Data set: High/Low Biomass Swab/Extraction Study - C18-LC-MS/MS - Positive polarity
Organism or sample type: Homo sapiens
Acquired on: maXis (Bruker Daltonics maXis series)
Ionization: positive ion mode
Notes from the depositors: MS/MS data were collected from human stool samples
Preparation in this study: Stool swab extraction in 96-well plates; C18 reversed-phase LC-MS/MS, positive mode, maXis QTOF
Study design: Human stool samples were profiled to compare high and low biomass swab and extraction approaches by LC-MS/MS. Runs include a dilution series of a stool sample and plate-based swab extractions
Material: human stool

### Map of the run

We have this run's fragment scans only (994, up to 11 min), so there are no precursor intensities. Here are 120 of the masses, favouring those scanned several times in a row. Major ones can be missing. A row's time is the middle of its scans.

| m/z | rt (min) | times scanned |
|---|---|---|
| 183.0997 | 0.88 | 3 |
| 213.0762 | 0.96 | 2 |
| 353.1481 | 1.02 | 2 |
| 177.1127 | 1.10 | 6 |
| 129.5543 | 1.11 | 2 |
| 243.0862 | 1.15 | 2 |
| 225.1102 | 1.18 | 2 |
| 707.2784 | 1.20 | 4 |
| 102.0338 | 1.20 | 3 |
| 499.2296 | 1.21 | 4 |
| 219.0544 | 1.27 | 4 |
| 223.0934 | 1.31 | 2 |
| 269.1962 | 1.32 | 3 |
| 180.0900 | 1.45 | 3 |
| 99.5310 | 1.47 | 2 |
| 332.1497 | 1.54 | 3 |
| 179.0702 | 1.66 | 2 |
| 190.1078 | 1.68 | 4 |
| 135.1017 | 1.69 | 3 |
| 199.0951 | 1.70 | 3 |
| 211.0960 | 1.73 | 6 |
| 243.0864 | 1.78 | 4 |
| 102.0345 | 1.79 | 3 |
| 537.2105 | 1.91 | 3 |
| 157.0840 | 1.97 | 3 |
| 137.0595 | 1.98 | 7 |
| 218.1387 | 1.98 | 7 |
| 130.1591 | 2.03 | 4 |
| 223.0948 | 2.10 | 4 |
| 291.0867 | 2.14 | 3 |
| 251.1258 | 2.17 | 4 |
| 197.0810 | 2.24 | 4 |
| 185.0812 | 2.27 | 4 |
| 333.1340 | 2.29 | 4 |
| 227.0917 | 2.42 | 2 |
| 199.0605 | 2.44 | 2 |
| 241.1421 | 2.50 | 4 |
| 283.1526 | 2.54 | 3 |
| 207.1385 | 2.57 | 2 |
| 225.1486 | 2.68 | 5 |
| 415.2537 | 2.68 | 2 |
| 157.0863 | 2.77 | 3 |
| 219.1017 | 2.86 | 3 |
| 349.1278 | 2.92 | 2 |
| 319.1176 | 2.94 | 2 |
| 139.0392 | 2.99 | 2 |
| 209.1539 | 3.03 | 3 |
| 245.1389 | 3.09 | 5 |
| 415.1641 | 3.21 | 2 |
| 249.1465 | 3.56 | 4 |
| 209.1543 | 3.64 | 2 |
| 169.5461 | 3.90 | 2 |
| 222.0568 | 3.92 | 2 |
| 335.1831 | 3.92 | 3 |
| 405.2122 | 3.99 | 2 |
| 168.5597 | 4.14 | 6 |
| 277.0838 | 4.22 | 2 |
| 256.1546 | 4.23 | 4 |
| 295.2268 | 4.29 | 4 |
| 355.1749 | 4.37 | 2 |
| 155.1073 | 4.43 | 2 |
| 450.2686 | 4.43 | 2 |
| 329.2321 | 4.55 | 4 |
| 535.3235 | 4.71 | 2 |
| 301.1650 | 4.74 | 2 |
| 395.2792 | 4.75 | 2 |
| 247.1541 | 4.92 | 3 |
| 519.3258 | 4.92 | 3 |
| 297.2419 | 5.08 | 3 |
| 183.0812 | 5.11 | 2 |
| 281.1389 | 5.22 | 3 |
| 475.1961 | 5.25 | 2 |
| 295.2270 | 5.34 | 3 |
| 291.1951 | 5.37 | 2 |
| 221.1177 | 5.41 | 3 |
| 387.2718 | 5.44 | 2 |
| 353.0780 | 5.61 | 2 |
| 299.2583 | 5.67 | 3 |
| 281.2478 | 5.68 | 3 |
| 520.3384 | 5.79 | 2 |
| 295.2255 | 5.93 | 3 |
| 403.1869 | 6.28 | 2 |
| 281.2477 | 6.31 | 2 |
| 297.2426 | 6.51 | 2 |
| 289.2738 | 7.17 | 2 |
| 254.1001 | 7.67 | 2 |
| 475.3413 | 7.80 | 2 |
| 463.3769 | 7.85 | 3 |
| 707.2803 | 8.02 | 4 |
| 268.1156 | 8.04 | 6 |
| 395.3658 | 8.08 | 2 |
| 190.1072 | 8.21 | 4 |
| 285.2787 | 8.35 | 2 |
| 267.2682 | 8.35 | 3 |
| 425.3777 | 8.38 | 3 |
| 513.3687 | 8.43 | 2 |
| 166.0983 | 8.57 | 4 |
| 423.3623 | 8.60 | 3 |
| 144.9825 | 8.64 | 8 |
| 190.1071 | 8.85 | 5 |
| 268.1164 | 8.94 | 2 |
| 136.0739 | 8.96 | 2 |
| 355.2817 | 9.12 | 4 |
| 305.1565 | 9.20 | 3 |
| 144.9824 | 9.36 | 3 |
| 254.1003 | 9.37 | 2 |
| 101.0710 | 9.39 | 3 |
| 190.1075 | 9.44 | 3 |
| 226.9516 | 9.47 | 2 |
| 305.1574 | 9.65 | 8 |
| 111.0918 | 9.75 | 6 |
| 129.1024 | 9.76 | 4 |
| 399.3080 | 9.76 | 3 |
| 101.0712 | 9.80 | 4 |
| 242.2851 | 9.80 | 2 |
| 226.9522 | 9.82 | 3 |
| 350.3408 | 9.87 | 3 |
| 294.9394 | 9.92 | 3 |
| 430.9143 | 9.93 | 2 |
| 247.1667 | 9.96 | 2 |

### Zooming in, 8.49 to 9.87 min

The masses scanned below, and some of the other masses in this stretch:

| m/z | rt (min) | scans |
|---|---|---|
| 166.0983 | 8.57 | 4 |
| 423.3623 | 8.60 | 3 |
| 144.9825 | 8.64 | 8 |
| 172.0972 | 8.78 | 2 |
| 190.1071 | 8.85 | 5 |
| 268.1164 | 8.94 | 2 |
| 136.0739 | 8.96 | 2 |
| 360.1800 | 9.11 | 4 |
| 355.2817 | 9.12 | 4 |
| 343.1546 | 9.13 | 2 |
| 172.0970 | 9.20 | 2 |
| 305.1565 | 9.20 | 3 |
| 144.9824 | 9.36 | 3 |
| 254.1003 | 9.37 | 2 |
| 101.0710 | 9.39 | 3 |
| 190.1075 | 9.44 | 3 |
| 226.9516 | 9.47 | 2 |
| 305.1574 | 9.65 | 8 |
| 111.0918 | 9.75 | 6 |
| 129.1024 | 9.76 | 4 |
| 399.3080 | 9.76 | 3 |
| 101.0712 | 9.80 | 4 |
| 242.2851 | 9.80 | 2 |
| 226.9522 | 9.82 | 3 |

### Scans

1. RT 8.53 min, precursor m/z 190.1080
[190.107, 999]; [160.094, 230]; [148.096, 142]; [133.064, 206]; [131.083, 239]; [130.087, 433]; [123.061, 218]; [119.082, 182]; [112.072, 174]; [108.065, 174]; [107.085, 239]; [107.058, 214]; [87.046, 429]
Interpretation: Ion formula probably C8H16NO4+.

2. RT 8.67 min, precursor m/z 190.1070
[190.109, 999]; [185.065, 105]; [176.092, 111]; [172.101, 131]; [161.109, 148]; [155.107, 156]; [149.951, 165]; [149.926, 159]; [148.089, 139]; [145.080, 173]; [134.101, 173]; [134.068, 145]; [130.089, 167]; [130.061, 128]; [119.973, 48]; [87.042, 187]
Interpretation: Ion formula C8H16NO4+; adduct and structure open. A better scan would help confirm this. Much of the strong signal is not assigned to this ion.

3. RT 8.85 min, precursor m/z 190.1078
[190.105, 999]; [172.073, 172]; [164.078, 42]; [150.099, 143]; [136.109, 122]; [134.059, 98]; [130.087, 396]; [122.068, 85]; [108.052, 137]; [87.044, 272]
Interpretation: Precursor loses C2H4O2 to 130.087. Fragments with one fitting formula: 130.087 C6H12NO2+, 87.044 C4H7O2+. Candidate ion formulas, none certain: C8H16NO4+, score 0.46.

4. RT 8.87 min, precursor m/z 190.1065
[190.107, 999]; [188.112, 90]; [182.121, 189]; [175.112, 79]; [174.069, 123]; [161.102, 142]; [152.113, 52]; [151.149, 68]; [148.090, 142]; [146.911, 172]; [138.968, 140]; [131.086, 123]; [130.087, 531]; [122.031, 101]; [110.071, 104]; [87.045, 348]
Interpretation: Ion formula probably C8H16NO4+. A better scan would help confirm this.

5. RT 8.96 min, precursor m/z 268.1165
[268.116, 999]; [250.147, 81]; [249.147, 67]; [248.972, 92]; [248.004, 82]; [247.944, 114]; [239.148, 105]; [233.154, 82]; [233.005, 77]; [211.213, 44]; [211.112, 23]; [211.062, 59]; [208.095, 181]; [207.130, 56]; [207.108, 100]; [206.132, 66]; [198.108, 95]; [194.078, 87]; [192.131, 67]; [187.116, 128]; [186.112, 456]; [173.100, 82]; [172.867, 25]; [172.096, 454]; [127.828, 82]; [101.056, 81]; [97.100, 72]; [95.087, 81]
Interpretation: Ion formula C11H19NNaO5+; adduct and structure open. A better scan would help confirm this.

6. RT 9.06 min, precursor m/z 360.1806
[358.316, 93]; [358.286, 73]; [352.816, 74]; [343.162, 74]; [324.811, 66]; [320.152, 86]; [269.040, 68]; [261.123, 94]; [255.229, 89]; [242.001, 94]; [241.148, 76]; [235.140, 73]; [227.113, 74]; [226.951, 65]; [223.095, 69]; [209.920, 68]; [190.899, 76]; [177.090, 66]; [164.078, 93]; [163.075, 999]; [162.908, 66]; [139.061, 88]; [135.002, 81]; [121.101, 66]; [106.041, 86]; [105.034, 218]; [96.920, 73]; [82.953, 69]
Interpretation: Ion formula probably C20H26NO5+.
Annotated peaks: 320.152 C17H22NO5+ loss of C3H4; 223.095 C12H15O4+; 177.090 C11H13O2+; 163.075 C10H11O2+; 139.061 C4H11O5+; 121.101 C9H13+; 105.034 C7H5O+

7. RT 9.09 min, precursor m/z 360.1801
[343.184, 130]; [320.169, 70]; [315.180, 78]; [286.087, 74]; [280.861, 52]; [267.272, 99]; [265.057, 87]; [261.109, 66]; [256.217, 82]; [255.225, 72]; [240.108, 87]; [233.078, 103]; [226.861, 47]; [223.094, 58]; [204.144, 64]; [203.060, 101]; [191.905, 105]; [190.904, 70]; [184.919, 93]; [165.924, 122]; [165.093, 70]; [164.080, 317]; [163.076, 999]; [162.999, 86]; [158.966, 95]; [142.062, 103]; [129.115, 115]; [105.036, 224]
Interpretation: Ion formula C20H26NO5+; adduct and structure open. A better scan would help confirm this.
Annotated peaks: 163.076 C10H11O2+

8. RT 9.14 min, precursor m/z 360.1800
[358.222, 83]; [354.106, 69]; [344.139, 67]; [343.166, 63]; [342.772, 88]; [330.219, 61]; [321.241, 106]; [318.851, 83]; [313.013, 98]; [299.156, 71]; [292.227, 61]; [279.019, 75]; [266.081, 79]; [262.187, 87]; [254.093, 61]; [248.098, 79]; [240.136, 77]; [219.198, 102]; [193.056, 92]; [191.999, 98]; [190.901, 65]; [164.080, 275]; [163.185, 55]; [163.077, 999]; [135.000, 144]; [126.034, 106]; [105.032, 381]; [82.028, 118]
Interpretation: Ion formula C20H26NO5+; adduct and structure open. A better scan would help confirm this.
Annotated peaks: 163.077 C10H11O2+; 105.032 C7H5O+; 82.028 C4H4NO+

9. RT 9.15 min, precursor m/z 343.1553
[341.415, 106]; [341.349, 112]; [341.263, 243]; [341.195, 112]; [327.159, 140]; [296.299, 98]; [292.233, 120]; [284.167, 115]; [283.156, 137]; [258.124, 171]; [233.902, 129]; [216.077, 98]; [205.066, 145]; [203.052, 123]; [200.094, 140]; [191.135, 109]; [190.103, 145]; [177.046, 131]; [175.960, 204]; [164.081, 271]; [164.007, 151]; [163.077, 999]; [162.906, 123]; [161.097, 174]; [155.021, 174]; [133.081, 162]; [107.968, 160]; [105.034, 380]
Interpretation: Likely Di(propylene glycol) dibenzoate, CC(COCC(C)OC(=O)c1ccccc1)OC(=O)c1ccccc1 or a close isomer (C20H22O5, [M+H]+). Much of the strong signal is not assigned to this ion.

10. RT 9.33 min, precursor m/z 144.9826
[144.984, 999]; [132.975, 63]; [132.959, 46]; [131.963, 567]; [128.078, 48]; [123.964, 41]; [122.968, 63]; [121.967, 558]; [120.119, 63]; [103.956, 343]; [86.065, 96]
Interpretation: Likely inorganic or metal-containing ion.

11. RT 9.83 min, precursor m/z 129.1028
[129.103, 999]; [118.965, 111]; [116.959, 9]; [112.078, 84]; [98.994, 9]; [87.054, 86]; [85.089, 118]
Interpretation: Likely formula C6H12N2O ([M+H]+, ion C6H13N2O+).
Ranked candidates for C6H12N2O [M+H]+: 45% 4-Piperidinecarboxamide, NC(=O)C1CCNCC1; 4% piperidine-1-carboxamide, NC(=O)N1CCCCC1; 51% other
Annotated peaks: 129.103 C6H13N2O+ (precursor); 87.054 C3H7N2O+ loss of C3H6

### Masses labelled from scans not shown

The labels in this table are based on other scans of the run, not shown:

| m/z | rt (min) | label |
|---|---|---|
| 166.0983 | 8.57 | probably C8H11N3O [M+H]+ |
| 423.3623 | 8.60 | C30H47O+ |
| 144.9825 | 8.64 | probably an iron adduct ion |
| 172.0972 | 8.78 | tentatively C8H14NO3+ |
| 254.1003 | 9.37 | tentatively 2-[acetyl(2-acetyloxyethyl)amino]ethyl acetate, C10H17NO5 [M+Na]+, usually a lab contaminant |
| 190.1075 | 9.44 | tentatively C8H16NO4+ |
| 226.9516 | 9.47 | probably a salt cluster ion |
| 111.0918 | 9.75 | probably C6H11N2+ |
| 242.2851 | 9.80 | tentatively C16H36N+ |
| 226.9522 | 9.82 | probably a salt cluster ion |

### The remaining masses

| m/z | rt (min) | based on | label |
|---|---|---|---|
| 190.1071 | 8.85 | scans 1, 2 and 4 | tentatively C8H16NO4+ |
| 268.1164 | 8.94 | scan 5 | probably C11H19NNaO5+ |
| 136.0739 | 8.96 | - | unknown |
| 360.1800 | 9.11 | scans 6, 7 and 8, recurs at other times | tentatively C20H26NO5+ (perhaps background, or a peak's tail) |
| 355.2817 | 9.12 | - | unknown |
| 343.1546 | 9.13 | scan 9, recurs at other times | likely Di(propylene glycol) dibenzoate or an isomer, C20H22O5 [M+H]+ (the spectrum may be mixed), usually a lab contaminant (perhaps background, or a peak's tail) |
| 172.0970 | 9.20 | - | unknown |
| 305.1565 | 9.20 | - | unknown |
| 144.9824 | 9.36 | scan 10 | probably an inorganic or metal-containing ion |
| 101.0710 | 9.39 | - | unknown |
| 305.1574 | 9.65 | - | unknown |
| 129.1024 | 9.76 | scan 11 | probably C6H12N2O [M+H]+ |
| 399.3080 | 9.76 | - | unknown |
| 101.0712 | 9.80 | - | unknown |